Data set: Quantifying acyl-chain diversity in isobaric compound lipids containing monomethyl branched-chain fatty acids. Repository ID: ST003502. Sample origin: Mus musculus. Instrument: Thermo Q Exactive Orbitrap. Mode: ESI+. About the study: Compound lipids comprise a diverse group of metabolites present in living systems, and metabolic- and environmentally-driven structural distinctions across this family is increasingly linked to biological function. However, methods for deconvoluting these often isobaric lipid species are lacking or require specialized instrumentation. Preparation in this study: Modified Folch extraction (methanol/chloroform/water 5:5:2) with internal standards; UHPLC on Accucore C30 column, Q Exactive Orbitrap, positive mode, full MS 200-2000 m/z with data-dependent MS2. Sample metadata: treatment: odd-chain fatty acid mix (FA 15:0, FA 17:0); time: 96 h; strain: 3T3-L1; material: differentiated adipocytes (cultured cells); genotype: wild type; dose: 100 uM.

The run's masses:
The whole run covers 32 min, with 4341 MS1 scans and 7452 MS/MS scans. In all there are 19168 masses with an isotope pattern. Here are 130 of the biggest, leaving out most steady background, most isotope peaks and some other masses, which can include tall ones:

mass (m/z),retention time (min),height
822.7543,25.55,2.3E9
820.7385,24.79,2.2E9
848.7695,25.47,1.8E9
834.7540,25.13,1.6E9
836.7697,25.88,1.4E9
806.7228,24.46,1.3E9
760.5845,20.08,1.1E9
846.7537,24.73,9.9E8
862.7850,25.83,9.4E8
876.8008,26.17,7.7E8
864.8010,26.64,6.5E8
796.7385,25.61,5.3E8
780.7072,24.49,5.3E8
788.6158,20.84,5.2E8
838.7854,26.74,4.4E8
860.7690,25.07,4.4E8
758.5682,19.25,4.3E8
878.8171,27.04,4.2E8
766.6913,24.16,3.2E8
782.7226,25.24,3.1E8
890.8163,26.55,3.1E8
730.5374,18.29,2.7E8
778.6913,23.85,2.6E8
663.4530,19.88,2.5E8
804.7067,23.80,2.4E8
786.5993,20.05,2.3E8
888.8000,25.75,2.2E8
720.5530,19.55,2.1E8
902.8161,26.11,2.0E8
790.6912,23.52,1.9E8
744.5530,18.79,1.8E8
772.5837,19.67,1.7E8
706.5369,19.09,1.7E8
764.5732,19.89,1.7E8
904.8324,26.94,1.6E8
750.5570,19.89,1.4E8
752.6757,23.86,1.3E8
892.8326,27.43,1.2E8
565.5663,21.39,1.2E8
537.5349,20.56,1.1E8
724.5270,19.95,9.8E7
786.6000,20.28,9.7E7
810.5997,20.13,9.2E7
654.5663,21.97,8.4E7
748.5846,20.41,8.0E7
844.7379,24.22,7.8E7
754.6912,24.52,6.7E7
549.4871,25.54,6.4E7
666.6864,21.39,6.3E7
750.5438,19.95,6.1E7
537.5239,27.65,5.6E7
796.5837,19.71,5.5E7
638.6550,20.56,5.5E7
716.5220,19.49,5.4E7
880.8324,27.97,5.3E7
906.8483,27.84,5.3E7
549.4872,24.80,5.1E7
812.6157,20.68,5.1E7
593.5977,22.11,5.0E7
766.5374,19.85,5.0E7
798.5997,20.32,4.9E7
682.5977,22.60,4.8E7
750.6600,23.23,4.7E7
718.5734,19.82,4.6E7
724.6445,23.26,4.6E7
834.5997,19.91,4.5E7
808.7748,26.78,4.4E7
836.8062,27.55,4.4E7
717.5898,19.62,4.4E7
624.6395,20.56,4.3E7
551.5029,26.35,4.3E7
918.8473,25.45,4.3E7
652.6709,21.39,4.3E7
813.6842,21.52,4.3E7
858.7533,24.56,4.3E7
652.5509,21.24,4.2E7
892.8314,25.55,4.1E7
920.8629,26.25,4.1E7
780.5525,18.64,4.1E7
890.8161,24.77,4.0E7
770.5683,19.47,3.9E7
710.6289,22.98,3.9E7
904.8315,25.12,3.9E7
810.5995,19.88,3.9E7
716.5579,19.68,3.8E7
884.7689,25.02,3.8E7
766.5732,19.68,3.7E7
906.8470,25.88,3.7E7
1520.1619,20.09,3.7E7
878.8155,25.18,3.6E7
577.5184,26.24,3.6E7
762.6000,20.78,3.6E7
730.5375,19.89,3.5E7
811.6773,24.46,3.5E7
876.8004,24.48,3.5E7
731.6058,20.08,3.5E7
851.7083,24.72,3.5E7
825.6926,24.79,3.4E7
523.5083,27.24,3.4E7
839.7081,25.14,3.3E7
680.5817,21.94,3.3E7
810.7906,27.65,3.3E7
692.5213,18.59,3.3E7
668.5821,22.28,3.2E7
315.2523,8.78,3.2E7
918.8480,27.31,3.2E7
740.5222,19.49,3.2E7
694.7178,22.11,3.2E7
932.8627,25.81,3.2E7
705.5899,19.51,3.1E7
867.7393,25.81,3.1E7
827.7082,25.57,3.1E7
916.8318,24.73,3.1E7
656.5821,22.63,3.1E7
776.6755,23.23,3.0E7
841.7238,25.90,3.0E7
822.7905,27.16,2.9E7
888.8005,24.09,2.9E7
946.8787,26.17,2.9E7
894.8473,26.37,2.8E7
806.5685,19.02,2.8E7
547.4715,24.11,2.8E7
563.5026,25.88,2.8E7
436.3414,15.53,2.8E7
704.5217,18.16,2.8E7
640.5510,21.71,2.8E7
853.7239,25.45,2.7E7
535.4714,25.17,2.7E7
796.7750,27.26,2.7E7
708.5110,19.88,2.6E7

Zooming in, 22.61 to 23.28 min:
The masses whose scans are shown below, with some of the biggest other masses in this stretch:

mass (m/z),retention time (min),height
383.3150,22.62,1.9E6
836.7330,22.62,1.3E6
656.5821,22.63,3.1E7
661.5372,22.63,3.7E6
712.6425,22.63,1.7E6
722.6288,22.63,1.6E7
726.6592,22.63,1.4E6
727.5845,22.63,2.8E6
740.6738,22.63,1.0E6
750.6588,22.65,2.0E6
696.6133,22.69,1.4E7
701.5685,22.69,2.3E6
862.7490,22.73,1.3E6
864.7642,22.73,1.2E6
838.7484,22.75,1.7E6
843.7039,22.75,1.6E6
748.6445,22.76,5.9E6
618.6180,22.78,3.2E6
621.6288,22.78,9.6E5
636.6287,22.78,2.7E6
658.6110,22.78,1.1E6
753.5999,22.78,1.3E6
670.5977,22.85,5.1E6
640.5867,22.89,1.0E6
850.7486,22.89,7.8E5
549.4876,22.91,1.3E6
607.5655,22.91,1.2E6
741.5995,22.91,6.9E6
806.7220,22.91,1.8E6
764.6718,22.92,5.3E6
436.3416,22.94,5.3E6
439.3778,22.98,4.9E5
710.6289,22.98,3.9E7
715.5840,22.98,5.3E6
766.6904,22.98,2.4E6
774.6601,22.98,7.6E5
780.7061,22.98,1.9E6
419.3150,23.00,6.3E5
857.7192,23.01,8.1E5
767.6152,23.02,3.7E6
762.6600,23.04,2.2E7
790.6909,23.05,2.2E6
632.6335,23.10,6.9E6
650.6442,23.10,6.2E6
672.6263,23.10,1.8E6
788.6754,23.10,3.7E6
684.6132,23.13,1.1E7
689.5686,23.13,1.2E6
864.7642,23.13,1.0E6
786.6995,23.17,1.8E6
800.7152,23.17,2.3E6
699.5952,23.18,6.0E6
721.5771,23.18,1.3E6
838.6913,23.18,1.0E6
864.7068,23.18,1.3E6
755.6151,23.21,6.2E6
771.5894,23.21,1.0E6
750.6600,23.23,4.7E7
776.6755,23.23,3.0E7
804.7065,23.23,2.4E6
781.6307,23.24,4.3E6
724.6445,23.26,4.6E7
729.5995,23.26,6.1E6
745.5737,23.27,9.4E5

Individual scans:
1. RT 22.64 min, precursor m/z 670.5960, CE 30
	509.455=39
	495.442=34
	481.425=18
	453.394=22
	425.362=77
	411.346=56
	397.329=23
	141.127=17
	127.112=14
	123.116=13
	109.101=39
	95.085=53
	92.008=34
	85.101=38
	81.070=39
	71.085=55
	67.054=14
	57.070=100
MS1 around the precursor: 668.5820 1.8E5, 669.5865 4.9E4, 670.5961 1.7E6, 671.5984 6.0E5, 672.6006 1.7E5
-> triacylglycerol; TG 37:0; C40H76O6; [M+NH4]+. Only the total of carbons and double bonds is known.
Fragment ions:
509.455: C32H61O4+
481.425: C30H57O4+
453.394: C28H53O4+
425.362: C26H49O4+
411.346: C25H47O4+
141.127: C9H17O+
127.112: C8H15O+
123.116: C9H15+
109.101: C8H13+
95.085: C7H11+
85.101: C6H13+
81.070: C6H9+
71.085: C5H11+
67.054: C5H7+
57.070: C4H9+

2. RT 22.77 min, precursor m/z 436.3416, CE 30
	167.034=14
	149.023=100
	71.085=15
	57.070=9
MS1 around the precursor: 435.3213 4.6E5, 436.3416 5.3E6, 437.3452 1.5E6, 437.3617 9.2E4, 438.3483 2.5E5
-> C26H46NO4+; most likely C26H42O4 as [M+NH4]+. No structure assigned.
Ranked candidates for C26H42O4 [M+NH4]+:
Dinonyl phthalate, CCCCCCCCCOC(=O)c1ccccc1C(=O)OCCCCCCCCC, p=0.11
Octyl decyl phthalate, CCCCCCCCCCOC(=O)c1ccccc1C(=O)OCCCCCCCC, p=0.05
1-O-heptyl 2-O-undecyl benzene-1,2-dicarboxylate, CCCCCCCCCCCOC(=O)c1ccccc1C(=O)OCCCCCCC, p=0.04
bis(2-ethylheptyl) benzene-1,2-dicarboxylate, CCCCCC(CC)COC(=O)c1ccccc1C(=O)OCC(CC)CCCCC, p=0.03
none of these, p=0.77
Fragment ions:
167.034: C8H7O4+
149.023: C8H5O3+
71.085: C5H11+
57.070: C4H9+

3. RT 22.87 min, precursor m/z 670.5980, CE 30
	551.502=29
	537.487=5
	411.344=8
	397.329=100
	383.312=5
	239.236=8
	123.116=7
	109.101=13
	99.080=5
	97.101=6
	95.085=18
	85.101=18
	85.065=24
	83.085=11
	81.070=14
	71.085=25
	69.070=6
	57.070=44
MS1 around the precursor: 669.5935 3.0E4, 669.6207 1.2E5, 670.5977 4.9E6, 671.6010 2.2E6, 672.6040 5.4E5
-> Lipid: TG 37:0 (C40H76O6, [M+NH4]+).
Fragment ions:
551.502: C35H67O4+
537.487: C34H65O4+
397.329: C24H45O4+
239.236: C16H31O+
123.116: C9H15+
109.101: C8H13+
99.080: C6H11O+
97.101: C7H13+
95.085: C7H11+
85.101: C6H13+
85.065: C5H9O+
83.085: C6H11+
81.070: C6H9+
71.085: C5H11+
69.070: C5H9+
57.070: C4H9+

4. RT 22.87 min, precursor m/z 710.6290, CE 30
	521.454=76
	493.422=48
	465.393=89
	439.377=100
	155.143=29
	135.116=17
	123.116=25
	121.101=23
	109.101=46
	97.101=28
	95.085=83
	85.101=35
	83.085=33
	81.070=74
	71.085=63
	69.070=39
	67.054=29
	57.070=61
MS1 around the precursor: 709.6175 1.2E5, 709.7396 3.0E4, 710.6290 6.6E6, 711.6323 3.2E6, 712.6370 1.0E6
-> Lipid: TG 40:1 (C43H80O6, [M+NH4]+). Sum composition; the individual chains are not resolved.
Fragment ions:
521.454: C33H61O4+
465.393: C29H53O4+
439.377: C27H51O4+
155.143: C10H19O+
135.116: C10H15+
123.116: C9H15+
121.101: C9H13+
109.101: C8H13+
97.101: C7H13+
95.085: C7H11+
85.101: C6H13+
83.085: C6H11+
81.070: C6H9+
71.085: C5H11+
69.070: C5H9+
67.054: C5H7+
57.070: C4H9+

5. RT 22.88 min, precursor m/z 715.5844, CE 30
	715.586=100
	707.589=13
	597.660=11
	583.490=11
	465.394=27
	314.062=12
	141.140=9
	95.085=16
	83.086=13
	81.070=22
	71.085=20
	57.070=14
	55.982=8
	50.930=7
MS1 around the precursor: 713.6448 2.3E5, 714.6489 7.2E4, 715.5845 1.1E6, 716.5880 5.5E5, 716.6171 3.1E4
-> Elutes with scan 4, and the two masses fit one molecule, C43H80O6, as [M+NH4]+ there and [M+Na]+ here. So this ion is probably C43H80NaO6+.
Fragment ions:
715.586: precursor
465.394: C29H53O4+
95.085: C7H11+
83.086: C6H11+
81.070: C6H9+
71.085: C5H11+
57.070: C4H9+

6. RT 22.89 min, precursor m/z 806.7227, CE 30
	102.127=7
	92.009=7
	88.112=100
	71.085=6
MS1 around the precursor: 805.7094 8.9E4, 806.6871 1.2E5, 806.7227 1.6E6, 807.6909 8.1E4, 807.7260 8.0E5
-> Composition C50H96NO6+; not identified further.
Fragment ions:
71.085: C5H11+

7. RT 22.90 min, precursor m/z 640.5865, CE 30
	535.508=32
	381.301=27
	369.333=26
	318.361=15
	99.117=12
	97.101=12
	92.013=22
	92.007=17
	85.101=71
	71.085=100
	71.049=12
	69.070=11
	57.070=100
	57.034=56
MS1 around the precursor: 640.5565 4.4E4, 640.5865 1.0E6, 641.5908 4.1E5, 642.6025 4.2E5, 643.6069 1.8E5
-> Tentative composition C39H78NO5+.
Fragment ions:
535.508: C35H67O3+
99.117: C7H15+
97.101: C7H13+
85.101: C6H13+
71.085: C5H11+
71.049: C4H7O+
69.070: C5H9+
57.070: C4H9+
57.034: C3H5O+

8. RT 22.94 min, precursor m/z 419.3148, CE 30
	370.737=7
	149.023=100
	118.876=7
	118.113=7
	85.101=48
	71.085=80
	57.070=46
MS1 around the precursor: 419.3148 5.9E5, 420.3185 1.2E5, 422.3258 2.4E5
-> Composition C26H43O4+; not identified further. Likely class: Benzene and substituted derivatives.
Fragment ions:
149.023: C8H5O3+
85.101: C6H13+
71.085: C5H11+
57.070: C4H9+

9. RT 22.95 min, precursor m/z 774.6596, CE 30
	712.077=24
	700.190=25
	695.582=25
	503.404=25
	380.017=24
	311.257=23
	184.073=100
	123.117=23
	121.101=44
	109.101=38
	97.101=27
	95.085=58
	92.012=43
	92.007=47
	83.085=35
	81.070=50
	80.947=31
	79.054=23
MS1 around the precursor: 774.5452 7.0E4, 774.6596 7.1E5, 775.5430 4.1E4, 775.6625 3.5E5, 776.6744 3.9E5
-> By mass alone: 123.117 C9H15+, 121.101 C9H13+, 109.101 C8H13+, 97.101 C7H13+, 95.085 C7H11+, 83.085 C6H11+, 81.070 C6H9+, 79.054 C6H7+. No formula scored well. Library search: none.

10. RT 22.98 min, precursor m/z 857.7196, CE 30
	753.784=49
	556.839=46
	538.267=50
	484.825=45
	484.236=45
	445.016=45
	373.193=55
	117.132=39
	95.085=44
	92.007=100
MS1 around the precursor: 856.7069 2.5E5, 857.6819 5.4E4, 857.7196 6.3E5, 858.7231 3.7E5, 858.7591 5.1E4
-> Tentative composition C52H98NaO7+. Another ion of the same compound would help confirm this.

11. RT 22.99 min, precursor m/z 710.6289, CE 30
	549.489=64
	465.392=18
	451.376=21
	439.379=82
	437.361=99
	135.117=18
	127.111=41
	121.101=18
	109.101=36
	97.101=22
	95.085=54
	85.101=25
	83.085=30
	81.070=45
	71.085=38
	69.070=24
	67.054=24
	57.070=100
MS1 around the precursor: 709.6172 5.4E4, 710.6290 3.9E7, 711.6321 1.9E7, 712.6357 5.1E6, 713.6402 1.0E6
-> Level 3: TG 40:1 | C43H80O6 | [M+NH4]+. Only the total of carbons and double bonds is known.
Fragment ions:
465.392: C29H53O4+
451.376: C28H51O4+
439.379: C27H51O4+
437.361: C27H49O4+
135.117: C10H15+
127.111: C8H15O+
121.101: C9H13+
109.101: C8H13+
97.101: C7H13+
95.085: C7H11+
85.101: C6H13+
83.085: C6H11+
81.070: C6H9+
71.085: C5H11+
69.070: C5H9+
67.054: C5H7+
57.070: C4H9+

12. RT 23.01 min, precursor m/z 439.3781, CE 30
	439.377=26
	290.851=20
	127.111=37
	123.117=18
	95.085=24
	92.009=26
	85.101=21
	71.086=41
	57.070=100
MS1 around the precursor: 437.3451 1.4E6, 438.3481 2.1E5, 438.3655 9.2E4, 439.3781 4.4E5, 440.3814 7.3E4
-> Elutes with scan 4, whose fragments include this mass, so it may be a piece broken off in the ion source. Without that clue: Composition C27H51O4+; not identified further. Likely class: Glycerolipids. May be an in-source fragment.
Fragment ions:
439.377: precursor
127.111: C8H15O+
123.117: C9H15+
95.085: C7H11+
85.101: C6H13+
71.086: C5H11+
57.070: C4H9+

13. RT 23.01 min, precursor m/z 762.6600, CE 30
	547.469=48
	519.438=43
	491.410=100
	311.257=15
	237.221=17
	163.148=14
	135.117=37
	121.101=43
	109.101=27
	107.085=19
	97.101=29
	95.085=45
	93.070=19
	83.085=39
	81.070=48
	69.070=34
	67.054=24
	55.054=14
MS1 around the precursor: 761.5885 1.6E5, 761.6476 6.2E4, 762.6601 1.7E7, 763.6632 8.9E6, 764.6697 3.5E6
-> Level 3: TG 44:3 | C47H84O6 | [M+NH4]+.
Fragment ions:
547.469: C35H63O4+
311.257: C19H35O3+
237.221: C16H29O+
163.148: C12H19+
135.117: C10H15+
121.101: C9H13+
109.101: C8H13+
107.085: C8H11+
97.101: C7H13+
95.085: C7H11+
93.070: C7H9+
83.085: C6H11+
81.070: C6H9+
69.070: C5H9+
67.054: C5H7+
55.054: C4H7+

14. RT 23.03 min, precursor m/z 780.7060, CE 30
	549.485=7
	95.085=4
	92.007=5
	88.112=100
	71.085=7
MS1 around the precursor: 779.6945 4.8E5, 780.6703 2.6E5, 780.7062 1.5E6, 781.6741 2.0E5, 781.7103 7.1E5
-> Composition C48H94NO6+; not identified further.
Fragment ions:
549.485: C35H65O4+
95.085: C7H11+
71.085: C5H11+

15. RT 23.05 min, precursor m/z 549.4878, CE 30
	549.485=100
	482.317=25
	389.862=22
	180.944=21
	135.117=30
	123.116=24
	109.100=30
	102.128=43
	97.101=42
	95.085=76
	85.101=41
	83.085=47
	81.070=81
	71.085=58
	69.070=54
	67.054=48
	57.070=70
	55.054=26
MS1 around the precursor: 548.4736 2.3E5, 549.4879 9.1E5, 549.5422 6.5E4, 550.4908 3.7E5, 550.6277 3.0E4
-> C35H65O4+; most likely C35H66O5 as [M+H-H2O]+. No structure assigned. Likely class: Glycerolipids.
Fragment ions:
549.485: precursor
135.117: C10H15+
123.116: C9H15+
109.100: C8H13+
97.101: C7H13+
95.085: C7H11+
85.101: C6H13+
83.085: C6H11+
81.070: C6H9+
71.085: C5H11+
69.070: C5H9+
67.054: C5H7+
57.070: C4H9+
55.054: C4H7+

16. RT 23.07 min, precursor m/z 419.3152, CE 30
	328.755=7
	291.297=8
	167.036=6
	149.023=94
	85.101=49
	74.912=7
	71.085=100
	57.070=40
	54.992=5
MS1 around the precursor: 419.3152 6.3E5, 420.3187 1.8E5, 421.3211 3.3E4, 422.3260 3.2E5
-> Composition C26H43O4+; not identified further. Likely class: Benzene and substituted derivatives.
Fragment ions:
149.023: C8H5O3+
85.101: C6H13+
71.085: C5H11+
57.070: C4H9+

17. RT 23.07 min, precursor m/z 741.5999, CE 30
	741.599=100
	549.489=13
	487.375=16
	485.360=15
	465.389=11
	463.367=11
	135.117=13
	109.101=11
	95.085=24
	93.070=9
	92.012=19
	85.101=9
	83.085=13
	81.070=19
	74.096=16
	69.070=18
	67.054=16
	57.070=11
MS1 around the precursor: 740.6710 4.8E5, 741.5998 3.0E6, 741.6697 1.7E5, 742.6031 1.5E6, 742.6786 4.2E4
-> Tentative composition C45H82NaO6+.
Fragment ions:
741.599: precursor
487.375: C29H52NaO4+
485.360: C29H50NaO4+
465.389: C27H54NaO4+
135.117: C10H15+
109.101: C8H13+
95.085: C7H11+
93.070: C7H9+
85.101: C6H13+
83.085: C6H11+
81.070: C6H9+
69.070: C5H9+
67.054: C5H7+
57.070: C4H9+

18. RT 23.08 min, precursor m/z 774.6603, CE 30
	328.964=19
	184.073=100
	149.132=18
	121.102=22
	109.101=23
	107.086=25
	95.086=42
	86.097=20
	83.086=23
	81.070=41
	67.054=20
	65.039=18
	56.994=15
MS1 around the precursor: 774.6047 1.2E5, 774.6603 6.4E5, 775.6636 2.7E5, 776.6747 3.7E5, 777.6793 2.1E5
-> By mass alone: 149.132 C11H17+, 109.101 C8H13+, 107.086 C8H11+, 95.086 C7H11+, 83.086 C6H11+, 81.070 C6H9+, 67.054 C5H7+, 65.039 C5H5+. No formula scored well. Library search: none.

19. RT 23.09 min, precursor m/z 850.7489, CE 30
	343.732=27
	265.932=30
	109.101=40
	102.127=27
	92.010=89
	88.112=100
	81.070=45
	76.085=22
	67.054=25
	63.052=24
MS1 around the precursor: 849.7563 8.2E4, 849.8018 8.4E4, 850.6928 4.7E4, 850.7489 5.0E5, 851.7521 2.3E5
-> Tentatively the lipid HexCer 46:1;O2 (C52H101NO8, [M+H-H2O]+).
Fragment ions:
109.101: C8H13+
102.127: C6H16N+
88.112: C5H14N+
81.070: C6H9+
67.054: C5H7+

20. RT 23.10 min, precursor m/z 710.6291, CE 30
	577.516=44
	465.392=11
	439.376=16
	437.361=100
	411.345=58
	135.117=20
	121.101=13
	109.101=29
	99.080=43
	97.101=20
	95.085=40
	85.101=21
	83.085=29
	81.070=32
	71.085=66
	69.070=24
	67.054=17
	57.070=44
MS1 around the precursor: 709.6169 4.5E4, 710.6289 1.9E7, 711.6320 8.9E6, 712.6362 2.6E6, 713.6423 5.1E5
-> [M+NH4]+ of TG 40:1, C43H80O6 (rule-based lipid annotation).
Fragment ions:
577.516: C37H69O4+
465.392: C29H53O4+
439.376: C27H51O4+
437.361: C27H49O4+
411.345: C25H47O4+
135.117: C10H15+
121.101: C9H13+
109.101: C8H13+
99.080: C6H11O+
97.101: C7H13+
95.085: C7H11+
85.101: C6H13+
83.085: C6H11+
81.070: C6H9+
71.085: C5H11+
69.070: C5H9+
67.054: C5H7+
57.070: C4H9+

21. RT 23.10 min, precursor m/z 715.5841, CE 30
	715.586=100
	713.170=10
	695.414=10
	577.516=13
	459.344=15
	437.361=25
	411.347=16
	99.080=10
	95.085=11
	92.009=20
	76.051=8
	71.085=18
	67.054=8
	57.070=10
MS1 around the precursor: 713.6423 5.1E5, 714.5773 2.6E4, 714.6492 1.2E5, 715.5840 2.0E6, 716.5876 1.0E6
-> This mass peaks at the same time as that of scan 4, and the two masses fit one molecule, C43H80O6, as [M+NH4]+ there and [M+Na]+ here. That would make the ion C43H80NaO6+.
Fragment ions:
715.586: precursor
459.344: C27H48NaO4+
437.361: C27H49O4+
411.347: C25H47O4+
99.080: C6H11O+
95.085: C7H11+
71.085: C5H11+
67.054: C5H7+
57.070: C4H9+

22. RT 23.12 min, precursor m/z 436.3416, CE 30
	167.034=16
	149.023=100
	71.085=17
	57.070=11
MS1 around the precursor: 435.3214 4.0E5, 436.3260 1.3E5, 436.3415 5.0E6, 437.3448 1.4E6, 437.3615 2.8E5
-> C26H46NO4+; most likely C26H42O4 as [M+NH4]+. No structure assigned. Likely class: Benzene and substituted derivatives.
Ranked candidates for C26H42O4 [M+NH4]+:
Dinonyl phthalate, CCCCCCCCCOC(=O)c1ccccc1C(=O)OCCCCCCCCC, p=0.11
Octyl decyl phthalate, CCCCCCCCCCOC(=O)c1ccccc1C(=O)OCCCCCCCC, p=0.05
1-O-heptyl 2-O-undecyl benzene-1,2-dicarboxylate, CCCCCCCCCCCOC(=O)c1ccccc1C(=O)OCCCCCCC, p=0.04
bis(2-ethylheptyl) benzene-1,2-dicarboxylate, CCCCCC(CC)COC(=O)c1ccccc1C(=O)OCC(CC)CCCCC, p=0.03
none of these, p=0.77
Fragment ions:
167.034: C8H7O4+
149.023: C8H5O3+
71.085: C5H11+
57.070: C4H9+

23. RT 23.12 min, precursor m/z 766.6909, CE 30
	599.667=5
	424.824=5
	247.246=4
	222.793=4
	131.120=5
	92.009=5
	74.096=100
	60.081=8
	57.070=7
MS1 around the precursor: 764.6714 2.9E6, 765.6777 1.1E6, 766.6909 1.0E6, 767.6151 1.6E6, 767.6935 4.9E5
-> Tentative composition C47H92NO6+.
Fragment ions:
57.070: C4H9+

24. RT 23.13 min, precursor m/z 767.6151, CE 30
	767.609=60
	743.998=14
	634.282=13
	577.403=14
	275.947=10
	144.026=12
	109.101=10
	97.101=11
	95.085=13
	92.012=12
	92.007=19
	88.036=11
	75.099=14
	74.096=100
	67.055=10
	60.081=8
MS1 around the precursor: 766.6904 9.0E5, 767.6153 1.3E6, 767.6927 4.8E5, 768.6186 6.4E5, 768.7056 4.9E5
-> Elutes with scan 13, and the two masses fit one molecule, C47H84O6, as [M+NH4]+ there and [M+Na]+ here. From this scan alone: By mass alone: 109.101 C8H13+, 97.101 C7H13+, 95.085 C7H11+, 74.096 C4H12N+, 60.081 C3H10N+. No formula scored well. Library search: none.

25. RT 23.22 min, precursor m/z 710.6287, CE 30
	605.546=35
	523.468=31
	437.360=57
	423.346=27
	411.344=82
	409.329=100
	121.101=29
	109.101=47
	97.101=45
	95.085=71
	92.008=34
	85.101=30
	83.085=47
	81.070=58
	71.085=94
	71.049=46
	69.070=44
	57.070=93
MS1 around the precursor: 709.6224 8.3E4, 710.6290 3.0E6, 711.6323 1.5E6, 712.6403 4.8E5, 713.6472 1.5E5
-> Composition C43H84NO6+; not identified further. Likely class: Glycerolipids.
Fragment ions:
437.360: C27H49O4+
423.346: C26H47O4+
409.329: C25H45O4+
121.101: C9H13+
109.101: C8H13+
97.101: C7H13+
95.085: C7H11+
85.101: C6H13+
83.085: C6H11+
81.070: C6H9+
71.085: C5H11+
71.049: C4H7O+
69.070: C5H9+
57.070: C4H9+

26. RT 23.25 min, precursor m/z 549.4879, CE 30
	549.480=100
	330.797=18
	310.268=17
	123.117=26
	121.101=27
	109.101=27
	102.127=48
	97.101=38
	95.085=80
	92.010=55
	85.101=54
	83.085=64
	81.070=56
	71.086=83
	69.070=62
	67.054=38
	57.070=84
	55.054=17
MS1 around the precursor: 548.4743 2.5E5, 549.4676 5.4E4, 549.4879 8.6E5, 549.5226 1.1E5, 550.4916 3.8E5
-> By mass alone: 121.101 C9H13+, 109.101 C8H13+, 102.127 C6H16N+, 97.101 C7H13+, 95.085 C7H11+, 85.101 C6H13+, 83.085 C6H11+, 81.070 C6H9+, 71.086 C5H11+, 69.070 C5H9+, 67.054 C5H7+, 57.070 C4H9+, 55.054 C4H7+. No formula scored well. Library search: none.

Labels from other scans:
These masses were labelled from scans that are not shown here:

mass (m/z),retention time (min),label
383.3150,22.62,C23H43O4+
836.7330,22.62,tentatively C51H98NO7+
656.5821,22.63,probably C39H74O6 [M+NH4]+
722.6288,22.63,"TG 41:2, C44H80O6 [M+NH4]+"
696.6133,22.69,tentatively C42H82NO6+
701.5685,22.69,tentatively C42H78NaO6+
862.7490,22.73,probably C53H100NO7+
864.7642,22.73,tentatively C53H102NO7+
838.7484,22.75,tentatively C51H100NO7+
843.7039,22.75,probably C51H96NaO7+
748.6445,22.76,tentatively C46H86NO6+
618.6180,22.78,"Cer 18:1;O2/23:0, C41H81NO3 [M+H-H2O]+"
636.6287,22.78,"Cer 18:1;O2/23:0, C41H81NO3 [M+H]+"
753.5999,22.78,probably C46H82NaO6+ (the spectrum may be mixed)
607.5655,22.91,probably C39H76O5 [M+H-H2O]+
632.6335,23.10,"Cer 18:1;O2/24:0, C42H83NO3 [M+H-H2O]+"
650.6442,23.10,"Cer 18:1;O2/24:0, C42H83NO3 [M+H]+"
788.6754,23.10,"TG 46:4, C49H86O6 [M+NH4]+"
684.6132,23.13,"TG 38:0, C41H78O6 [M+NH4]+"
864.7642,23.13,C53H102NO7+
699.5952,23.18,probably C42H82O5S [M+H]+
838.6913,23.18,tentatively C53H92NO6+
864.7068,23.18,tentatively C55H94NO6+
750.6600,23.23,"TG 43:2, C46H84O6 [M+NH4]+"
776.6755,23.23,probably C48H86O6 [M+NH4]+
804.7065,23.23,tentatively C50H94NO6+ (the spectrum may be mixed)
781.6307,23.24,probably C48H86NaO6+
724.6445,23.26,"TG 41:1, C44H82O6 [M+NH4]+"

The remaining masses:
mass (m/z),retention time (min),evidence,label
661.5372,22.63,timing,probably [M+Na]+ of the molecule that gives 656.5821 (C39H74O6)
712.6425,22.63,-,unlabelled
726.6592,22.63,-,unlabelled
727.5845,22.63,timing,probably [M+Na]+ of the molecule that gives 722.6288 (TG 41:2)
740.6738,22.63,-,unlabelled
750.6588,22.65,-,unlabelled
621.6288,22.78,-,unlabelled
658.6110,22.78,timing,probably [M+Na]+ of the molecule that gives 636.6287 (Cer 18:1;O2/23:0)
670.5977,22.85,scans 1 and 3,"TG 37:0, C40H76O6 [M+NH4]+"
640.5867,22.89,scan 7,tentatively C39H78NO5+
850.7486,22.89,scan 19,"tentatively HexCer 46:1;O2, C52H101NO8 [M+H-H2O]+"
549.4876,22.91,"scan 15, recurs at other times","probably C35H66O5 [M+H-H2O]+ (perhaps background, or a peak's tail)"
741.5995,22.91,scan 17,tentatively C45H82NaO6+
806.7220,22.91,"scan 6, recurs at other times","C50H96NO6+ (perhaps background, or a peak's tail)"
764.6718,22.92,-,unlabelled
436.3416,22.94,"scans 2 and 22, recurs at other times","probably C26H42O4 [M+NH4]+ (perhaps background, or a peak's tail)"
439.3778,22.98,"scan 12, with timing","C27H51O4+, probably an in-source fragment of the molecule that gives 710.6289 (TG 40:1)"
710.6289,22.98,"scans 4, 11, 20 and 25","TG 40:1, C43H80O6 [M+NH4]+"
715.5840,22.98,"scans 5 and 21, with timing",probably [M+Na]+ of the molecule that gives 710.6289 (TG 40:1)
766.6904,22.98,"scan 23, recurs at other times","tentatively C47H92NO6+ (perhaps background, or a peak's tail)"
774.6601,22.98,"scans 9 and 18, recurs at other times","unlabelled (perhaps background, or a peak's tail)"
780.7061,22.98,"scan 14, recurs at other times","C48H94NO6+ (perhaps background, or a peak's tail)"
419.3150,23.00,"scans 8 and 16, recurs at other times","C26H43O4+ (perhaps background, or a peak's tail)"
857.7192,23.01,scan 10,tentatively C52H98NaO7+
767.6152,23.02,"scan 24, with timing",probably [M+Na]+ of the molecule that gives 762.6600 (TG 44:3)
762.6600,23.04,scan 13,"TG 44:3, C47H84O6 [M+NH4]+"
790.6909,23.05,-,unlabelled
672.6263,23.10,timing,probably [M+Na]+ of the molecule that gives 650.6442 (Cer 18:1;O2/24:0)
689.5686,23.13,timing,probably [M+Na]+ of the molecule that gives 684.6132 (TG 38:0)
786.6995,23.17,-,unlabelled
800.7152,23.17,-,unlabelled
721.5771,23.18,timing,probably [M+Na]+ of the molecule that gives 699.5952 (C42H82O5S)
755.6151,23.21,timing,probably [M+Na]+ of the molecule that gives 750.6600 (TG 43:2)
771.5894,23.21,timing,probably [M+K]+ of the molecule that gives 750.6600 (TG 43:2)
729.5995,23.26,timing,probably [M+Na]+ of the molecule that gives 724.6445 (TG 41:1)
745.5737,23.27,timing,probably [M+K]+ of the molecule that gives 724.6445 (TG 41:1)

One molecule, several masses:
- At 22.63 min, 2 masses probably come from one molecule, TG 41:2 (C44H80O6): 722.6288 [M+NH4]+ and 727.5845 [M+Na]+.
- At 22.63 min, 2 masses probably come from one molecule, C39H74O6: 656.5821 [M+NH4]+ and 661.5372 [M+Na]+.
- At 22.78 min, 2 masses probably come from one molecule, Cer 18:1;O2/23:0 (C41H81NO3): 636.6287 [M+H]+ and 658.6110 [M+Na]+.
- At 22.98 min, 3 masses probably come from one molecule, TG 40:1 (C43H80O6): 710.6289 [M+NH4]+, 715.5840 [M+Na]+ and 439.3778 fragment.
- At 23.04 min, 2 masses probably come from one molecule, TG 44:3 (C47H84O6): 762.6600 [M+NH4]+ and 767.6152 [M+Na]+.
- At 23.10 min, 2 masses probably come from one molecule, Cer 18:1;O2/24:0 (C42H83NO3): 650.6442 [M+H]+ and 672.6263 [M+Na]+.
- At 23.13 min, 2 masses probably come from one molecule, TG 38:0 (C41H78O6): 684.6132 [M+NH4]+ and 689.5686 [M+Na]+.
- At 23.18 min, 2 masses probably come from one molecule, C42H82O5S: 699.5952 [M+H]+ and 721.5771 [M+Na]+.
- At 23.23 min, 3 masses probably come from one molecule, TG 43:2 (C46H84O6): 750.6600 [M+NH4]+, 755.6151 [M+Na]+ and 771.5894 [M+K]+.
- At 23.26 min, 3 masses probably come from one molecule, TG 41:1 (C44H82O6): 724.6445 [M+NH4]+, 729.5995 [M+Na]+ and 745.5737 [M+K]+.